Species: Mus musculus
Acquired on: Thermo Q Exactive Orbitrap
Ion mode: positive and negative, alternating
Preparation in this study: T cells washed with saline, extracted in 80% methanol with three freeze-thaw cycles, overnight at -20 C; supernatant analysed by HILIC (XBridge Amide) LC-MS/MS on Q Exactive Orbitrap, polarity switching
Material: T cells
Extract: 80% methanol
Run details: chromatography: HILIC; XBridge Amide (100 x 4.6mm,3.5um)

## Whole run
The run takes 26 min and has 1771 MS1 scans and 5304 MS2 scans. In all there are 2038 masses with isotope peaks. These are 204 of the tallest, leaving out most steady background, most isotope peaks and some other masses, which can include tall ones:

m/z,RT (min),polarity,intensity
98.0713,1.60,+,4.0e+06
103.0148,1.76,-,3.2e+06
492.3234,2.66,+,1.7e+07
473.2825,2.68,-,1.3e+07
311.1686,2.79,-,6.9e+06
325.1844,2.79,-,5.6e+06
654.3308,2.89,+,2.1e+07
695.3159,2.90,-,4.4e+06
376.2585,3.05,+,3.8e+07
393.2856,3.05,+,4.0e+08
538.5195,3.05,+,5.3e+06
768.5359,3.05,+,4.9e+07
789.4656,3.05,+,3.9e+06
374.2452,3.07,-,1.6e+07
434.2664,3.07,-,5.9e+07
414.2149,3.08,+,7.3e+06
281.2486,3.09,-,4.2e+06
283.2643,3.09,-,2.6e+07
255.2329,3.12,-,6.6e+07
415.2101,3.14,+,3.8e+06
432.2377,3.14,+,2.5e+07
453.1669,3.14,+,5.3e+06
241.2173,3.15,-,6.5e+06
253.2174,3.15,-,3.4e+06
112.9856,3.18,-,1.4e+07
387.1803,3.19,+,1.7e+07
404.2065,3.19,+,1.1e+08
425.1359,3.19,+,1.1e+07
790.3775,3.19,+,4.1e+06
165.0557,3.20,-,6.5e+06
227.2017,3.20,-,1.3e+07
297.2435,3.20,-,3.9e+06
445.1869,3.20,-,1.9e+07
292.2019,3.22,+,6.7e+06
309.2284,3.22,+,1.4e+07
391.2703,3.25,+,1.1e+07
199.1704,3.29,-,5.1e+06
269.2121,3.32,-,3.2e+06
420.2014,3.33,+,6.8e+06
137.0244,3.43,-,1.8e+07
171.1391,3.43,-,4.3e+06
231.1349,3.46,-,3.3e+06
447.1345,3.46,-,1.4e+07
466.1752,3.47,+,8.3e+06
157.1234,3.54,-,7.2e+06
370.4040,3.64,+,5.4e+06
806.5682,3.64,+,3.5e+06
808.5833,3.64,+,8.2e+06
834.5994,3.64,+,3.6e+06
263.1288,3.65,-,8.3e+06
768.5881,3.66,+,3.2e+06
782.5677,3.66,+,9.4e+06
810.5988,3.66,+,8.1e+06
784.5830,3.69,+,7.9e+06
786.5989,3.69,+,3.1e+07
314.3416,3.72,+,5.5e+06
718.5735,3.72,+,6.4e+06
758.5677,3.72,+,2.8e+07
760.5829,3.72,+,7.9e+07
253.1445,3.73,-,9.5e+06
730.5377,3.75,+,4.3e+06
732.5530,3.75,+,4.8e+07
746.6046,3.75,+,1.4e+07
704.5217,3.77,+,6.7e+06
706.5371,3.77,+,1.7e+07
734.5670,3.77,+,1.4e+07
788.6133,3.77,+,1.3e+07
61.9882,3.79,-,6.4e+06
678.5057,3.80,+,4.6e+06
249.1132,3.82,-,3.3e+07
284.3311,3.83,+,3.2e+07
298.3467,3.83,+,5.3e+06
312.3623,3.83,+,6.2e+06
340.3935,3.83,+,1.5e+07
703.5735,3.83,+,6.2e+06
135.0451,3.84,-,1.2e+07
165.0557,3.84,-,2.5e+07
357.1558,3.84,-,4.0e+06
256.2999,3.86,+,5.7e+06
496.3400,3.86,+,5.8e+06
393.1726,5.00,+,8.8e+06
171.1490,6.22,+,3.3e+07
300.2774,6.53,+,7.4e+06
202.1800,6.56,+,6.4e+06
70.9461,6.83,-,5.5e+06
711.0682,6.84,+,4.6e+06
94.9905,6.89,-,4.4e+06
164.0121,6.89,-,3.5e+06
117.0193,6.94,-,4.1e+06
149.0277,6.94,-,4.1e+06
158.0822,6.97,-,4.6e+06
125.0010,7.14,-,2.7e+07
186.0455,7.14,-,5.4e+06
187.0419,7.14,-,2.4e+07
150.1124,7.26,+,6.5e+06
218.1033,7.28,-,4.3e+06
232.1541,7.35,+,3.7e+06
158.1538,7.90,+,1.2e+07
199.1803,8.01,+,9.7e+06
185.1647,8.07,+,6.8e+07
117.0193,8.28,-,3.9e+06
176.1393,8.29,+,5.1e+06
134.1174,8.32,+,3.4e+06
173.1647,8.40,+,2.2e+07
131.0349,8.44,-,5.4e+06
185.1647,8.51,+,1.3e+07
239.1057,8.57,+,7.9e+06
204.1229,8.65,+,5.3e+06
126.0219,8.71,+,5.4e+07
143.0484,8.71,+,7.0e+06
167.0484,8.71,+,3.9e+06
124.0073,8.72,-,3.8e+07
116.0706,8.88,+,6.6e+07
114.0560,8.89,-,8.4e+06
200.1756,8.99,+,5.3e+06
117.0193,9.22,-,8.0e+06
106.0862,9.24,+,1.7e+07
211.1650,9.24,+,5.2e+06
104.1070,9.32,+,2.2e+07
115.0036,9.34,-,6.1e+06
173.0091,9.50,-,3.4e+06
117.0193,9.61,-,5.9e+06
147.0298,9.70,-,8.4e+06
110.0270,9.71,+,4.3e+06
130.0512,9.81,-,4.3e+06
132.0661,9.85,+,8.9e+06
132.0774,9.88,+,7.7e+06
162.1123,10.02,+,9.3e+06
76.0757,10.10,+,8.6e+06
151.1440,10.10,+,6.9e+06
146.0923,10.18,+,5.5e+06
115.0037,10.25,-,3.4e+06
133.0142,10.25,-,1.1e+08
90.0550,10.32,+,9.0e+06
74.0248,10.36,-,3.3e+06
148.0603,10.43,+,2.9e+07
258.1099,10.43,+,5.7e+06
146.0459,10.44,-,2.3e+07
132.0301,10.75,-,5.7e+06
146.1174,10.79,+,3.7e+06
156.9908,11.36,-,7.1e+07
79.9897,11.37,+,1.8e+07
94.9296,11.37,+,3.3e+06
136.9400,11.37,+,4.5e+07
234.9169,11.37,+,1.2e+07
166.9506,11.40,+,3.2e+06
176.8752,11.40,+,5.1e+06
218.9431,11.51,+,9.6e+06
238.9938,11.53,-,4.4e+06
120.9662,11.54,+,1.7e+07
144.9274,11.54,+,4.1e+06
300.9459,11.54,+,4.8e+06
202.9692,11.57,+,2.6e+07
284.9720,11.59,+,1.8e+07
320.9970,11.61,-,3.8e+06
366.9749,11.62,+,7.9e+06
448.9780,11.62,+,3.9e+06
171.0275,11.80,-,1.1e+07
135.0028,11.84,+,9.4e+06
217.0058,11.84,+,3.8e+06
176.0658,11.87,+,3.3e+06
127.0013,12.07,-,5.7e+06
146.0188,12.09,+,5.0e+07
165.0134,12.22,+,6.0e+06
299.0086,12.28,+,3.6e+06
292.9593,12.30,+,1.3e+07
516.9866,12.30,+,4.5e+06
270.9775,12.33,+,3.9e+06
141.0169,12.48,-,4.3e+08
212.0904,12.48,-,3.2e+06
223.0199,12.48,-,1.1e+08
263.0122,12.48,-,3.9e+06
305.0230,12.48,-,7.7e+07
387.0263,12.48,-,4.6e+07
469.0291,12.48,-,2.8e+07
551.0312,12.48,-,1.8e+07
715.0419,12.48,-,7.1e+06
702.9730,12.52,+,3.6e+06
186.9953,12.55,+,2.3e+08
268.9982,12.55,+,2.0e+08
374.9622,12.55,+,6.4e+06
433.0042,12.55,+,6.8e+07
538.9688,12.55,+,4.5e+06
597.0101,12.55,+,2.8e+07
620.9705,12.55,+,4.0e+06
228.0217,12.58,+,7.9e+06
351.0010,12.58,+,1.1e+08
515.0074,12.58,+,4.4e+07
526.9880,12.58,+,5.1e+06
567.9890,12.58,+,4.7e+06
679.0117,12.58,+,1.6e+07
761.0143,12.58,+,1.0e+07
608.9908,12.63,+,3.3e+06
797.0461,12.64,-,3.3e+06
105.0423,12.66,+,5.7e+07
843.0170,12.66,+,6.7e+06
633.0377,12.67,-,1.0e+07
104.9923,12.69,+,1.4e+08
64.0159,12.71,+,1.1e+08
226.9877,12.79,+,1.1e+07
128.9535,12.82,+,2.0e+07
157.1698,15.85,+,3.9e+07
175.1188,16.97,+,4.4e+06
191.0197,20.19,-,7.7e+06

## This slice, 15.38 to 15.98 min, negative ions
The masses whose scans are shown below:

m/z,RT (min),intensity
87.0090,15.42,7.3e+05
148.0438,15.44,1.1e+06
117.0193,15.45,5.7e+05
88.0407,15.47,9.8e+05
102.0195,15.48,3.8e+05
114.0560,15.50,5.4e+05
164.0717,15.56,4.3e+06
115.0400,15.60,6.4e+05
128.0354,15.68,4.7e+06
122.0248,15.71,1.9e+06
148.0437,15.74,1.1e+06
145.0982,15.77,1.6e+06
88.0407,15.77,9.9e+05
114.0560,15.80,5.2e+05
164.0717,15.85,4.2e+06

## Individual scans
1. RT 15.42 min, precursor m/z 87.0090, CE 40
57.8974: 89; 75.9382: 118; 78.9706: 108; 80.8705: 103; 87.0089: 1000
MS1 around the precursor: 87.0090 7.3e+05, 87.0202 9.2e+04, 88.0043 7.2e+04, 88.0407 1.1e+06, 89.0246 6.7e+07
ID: Reads as inorganic or metal-containing ion.

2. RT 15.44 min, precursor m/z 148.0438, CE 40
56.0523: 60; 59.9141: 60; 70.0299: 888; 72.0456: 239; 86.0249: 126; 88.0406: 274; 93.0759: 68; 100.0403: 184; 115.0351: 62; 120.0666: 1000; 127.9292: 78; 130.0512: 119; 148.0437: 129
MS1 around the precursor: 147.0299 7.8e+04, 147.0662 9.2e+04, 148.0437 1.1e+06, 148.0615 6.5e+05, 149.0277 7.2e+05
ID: Composition C5H10NO2S-; not identified further. Likely class: Carboxylic acids and derivatives.
Peak assignments: 148.0437: C5H10NO2S- precursor | 100.0403: C4H6NO2- (loss of CH4S) | 88.0406: C3H6NO2- (loss of C2H4S) | 86.0249: C3H4NO2- (loss of C2H6S) | 72.0456: C3H6NO- (loss of C2H4OS) | 70.0299: C3H4NO- (loss of C2H6OS)

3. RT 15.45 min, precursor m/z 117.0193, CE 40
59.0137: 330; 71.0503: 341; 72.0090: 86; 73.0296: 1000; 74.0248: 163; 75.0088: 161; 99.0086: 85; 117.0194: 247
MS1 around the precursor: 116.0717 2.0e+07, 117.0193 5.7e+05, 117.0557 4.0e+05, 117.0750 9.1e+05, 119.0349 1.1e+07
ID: [M-H]- of C4H6O4; best candidate, uncertain: Succinic acid, O=C(O)CCC(=O)O. The spectrum may be mixed.
Peak assignments: 117.0194: C4H5O4- precursor | 99.0086: C4H3O3- (loss of H2O) | 75.0088: C2H3O3- (loss of C2H2O) | 73.0296: C3H5O2- (loss of CO2) | 59.0137: C2H3O2- (loss of C2H2O2)
Candidates for C4H6O4 [M-H]-, with the chance of each: Succinic acid, O=C(O)CCC(=O)O: 0.56 | something else: 0.44

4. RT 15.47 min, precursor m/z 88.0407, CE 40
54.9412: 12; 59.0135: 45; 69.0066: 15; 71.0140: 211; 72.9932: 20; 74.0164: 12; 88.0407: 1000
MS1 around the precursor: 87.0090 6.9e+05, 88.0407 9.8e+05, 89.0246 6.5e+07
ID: Ion C3H6NO2-, likely [M-H]- of C3H7NO2; structure open.
Peak assignments: 88.0407: C3H6NO2- precursor | 71.0140: C3H3O2- (loss of NH3) | 59.0135: C2H3O2- (loss of CH3N)
Candidates for C3H7NO2 [M-H]-, with the chance of each: Alanine, CC(N)C(=O)O: 0.27 | beta-Alanine, NCCC(=O)O: 0.07 | something else: 0.66

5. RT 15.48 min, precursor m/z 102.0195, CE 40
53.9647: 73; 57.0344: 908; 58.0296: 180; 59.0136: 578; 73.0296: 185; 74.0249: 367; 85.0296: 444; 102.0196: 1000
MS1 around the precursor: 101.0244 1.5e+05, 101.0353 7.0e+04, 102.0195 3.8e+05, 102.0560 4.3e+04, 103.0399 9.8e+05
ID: Composition C3H4NO3-; not identified further.

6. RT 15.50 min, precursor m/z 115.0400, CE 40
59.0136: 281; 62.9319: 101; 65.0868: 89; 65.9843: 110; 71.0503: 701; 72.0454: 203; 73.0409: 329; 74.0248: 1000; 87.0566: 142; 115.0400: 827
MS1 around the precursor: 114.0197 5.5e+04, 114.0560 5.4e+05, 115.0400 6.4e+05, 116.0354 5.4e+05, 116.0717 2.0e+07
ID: Ion C5H7O3-, likely [M-H]- of C5H8O3; structure open.

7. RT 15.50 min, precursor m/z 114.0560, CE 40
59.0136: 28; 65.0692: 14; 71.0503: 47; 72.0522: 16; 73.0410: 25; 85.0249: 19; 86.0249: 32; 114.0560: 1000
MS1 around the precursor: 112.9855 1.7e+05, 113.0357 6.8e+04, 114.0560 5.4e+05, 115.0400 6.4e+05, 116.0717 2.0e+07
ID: Ion C5H8NO2-, likely [M-H]- of C5H9NO2; structure open.
Peak assignments: 114.0560: C5H8NO2- precursor | 86.0249: C3H4NO2- (loss of C2H4) | 71.0503: C4H7O- (loss of HNCO) | 59.0136: C2H3O2- (loss of C3H5N)
Candidates for C5H9NO2 [M-H]-, with the chance of each: Proline, O=C(O)C1CCCN1: 0.05 | 3-methyl-2-oxobutanamide, CC(C)C(=O)C(N)=O: 0.03 | CC1(C)C(=O)NC1O (in silico): 0.03 | something else: 0.89

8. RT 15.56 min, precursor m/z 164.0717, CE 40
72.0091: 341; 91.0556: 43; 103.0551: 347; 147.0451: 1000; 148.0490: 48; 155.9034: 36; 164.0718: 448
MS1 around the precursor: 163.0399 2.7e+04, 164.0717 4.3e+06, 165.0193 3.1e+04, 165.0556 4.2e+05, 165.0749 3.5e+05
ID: Likely Phenylalanine, NC(Cc1ccccc1)C(=O)O (C9H11NO2, [M-H]-).
Peak assignments: 164.0718: C9H10NO2- precursor | 147.0451: C9H7O2- (loss of NH3) | 103.0551: C8H7- (loss of CH3NO2) | 91.0556: C7H7- (loss of C2H3NO2) | 72.0091: C2H2NO2- (loss of C7H8)
Candidates for C9H11NO2 [M-H]-, with the chance of each: Phenylalanine, NC(Cc1ccccc1)C(=O)O: 0.74 | something else: 0.26

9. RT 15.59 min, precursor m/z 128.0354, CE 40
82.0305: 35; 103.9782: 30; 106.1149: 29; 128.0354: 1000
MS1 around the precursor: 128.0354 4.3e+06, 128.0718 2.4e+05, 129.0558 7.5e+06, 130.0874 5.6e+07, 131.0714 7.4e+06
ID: Composition C5H6NO3-; not identified further.

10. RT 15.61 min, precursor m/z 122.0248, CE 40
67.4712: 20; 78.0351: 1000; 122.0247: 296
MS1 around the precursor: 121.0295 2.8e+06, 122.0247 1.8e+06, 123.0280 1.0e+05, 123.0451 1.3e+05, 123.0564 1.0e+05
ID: Ion C6H4NO2-, likely [M-H]- of C6H5NO2; structure open. A better scan would help confirm this.
Peak assignments: 122.0247: C6H4NO2- precursor | 78.0351: C5H4N- (loss of CO2)
Candidates for C6H5NO2 [M-H]-, with the chance of each: nicotinic acid, O=C(O)c1cccnc1: 0.34 | Isonicotinic acid, O=C(O)c1ccncc1: 0.07 | something else: 0.59

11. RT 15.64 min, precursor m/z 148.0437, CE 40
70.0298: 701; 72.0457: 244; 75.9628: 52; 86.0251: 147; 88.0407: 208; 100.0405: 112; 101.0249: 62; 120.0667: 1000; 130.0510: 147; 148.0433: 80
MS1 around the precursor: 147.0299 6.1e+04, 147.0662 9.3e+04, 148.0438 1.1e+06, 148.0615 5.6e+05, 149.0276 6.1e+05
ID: Composition C5H10NO2S-; not identified further. Likely class: Carboxylic acids and derivatives.
Peak assignments: 148.0433: C5H10NO2S- precursor | 100.0405: C4H6NO2- (loss of CH4S) | 88.0407: C3H6NO2- (loss of C2H4S) | 86.0251: C3H4NO2- (loss of C2H6S) | 72.0457: C3H6NO- (loss of C2H4OS) | 70.0298: C3H4NO- (loss of C2H6OS)

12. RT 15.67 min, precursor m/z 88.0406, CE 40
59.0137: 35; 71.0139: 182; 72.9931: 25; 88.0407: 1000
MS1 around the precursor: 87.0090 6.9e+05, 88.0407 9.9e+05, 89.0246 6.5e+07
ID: Ion C3H6NO2-, likely [M-H]- of C3H7NO2; structure open.
Peak assignments: 88.0407: C3H6NO2- precursor | 71.0139: C3H3O2- (loss of NH3) | 59.0137: C2H3O2- (loss of CH3N)
Candidates for C3H7NO2 [M-H]-, with the chance of each: Alanine, CC(N)C(=O)O: 0.27 | beta-Alanine, NCCC(=O)O: 0.07 | something else: 0.66

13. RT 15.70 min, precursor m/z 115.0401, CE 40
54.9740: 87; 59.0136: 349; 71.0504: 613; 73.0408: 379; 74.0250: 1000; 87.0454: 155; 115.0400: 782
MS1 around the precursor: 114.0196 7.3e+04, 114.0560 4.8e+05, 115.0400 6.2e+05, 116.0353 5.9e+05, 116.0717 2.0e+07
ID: Ion C5H7O3-, likely [M-H]- of C5H8O3; structure open.

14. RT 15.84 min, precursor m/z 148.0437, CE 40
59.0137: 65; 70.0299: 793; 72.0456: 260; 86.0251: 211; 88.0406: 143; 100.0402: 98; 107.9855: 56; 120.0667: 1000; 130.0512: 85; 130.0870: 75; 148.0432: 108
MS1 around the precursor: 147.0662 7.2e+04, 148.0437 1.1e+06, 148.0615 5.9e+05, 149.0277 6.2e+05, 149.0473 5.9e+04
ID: Composition C5H10NO2S-; not identified further. Likely class: Carboxylic acids and derivatives.
Peak assignments: 148.0432: C5H10NO2S- precursor | 100.0402: C4H6NO2- (loss of CH4S) | 88.0406: C3H6NO2- (loss of C2H4S) | 86.0251: C3H4NO2- (loss of C2H6S) | 72.0456: C3H6NO- (loss of C2H4OS) | 70.0299: C3H4NO- (loss of C2H6OS) | 59.0137: C2H3O2- (loss of C3H7NS)

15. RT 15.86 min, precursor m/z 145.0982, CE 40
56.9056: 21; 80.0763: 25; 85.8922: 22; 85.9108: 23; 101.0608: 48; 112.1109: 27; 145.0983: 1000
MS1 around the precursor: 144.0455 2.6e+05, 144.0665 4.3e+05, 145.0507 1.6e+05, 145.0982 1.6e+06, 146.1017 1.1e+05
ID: Ion C6H13N2O2-, likely [M-H]- of C6H14N2O2; structure open.

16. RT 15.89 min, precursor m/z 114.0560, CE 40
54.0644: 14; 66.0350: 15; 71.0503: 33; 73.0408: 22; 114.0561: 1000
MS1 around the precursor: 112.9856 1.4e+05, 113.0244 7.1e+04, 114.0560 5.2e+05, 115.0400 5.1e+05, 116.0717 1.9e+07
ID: Ion C5H8NO2-, likely [M-H]- of C5H9NO2; structure open.
Peak assignments: 114.0561: C5H8NO2- precursor | 71.0503: C4H7O- (loss of HNCO) | 66.0350: C4H4N- (loss of CH4O2)

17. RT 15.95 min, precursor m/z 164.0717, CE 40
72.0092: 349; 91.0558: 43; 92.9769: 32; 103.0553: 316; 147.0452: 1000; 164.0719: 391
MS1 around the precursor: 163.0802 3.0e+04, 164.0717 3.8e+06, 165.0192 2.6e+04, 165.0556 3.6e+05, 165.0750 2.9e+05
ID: Likely Phenylalanine, NC(Cc1ccccc1)C(=O)O (C9H11NO2, [M-H]-). Likely class: Carboxylic acids and derivatives.
Peak assignments: 164.0719: C9H10NO2- precursor | 147.0452: C9H7O2- (loss of NH3) | 103.0553: C8H7- (loss of CH3NO2) | 91.0558: C7H7- (loss of C2H3NO2) | 72.0092: C2H2NO2- (loss of C7H8)
Candidates for C9H11NO2 [M-H]-, with the chance of each: Phenylalanine, NC(Cc1ccccc1)C(=O)O: 0.74 | something else: 0.26

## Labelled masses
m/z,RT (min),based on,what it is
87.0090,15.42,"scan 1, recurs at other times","probably an inorganic or metal-containing ion (perhaps background, or a peak's tail)"
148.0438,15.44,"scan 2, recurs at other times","C5H10NO2S- (perhaps background, or a peak's tail)"
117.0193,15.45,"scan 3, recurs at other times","tentatively Succinic acid, C4H6O4 [M-H]- (the spectrum may be mixed) (perhaps background, or a peak's tail)"
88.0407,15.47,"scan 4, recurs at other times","probably C3H7NO2 [M-H]- (perhaps background, or a peak's tail)"
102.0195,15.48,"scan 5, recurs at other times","probably C3H4NO3- (perhaps background, or a peak's tail)"
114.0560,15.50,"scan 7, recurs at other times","probably C5H9NO2 [M-H]- (perhaps background, or a peak's tail)"
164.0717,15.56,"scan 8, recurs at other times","likely Phenylalanine, C9H11NO2 [M-H]- (perhaps background, or a peak's tail)"
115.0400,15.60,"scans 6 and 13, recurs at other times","probably C5H8O3 [M-H]- (perhaps background, or a peak's tail)"
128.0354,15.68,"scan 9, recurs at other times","probably C5H6NO3- (perhaps background, or a peak's tail)"
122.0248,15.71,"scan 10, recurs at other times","probably C6H5NO2 [M-H]- (perhaps background, or a peak's tail)"
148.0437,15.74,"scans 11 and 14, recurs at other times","C5H10NO2S- (perhaps background, or a peak's tail)"
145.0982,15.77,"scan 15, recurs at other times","probably C6H14N2O2 [M-H]- (perhaps background, or a peak's tail)"
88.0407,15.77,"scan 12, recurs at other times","probably C3H7NO2 [M-H]- (perhaps background, or a peak's tail)"
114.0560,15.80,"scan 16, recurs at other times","probably C5H9NO2 [M-H]- (perhaps background, or a peak's tail)"
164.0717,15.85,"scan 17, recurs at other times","likely Phenylalanine, C9H11NO2 [M-H]- (perhaps background, or a peak's tail)"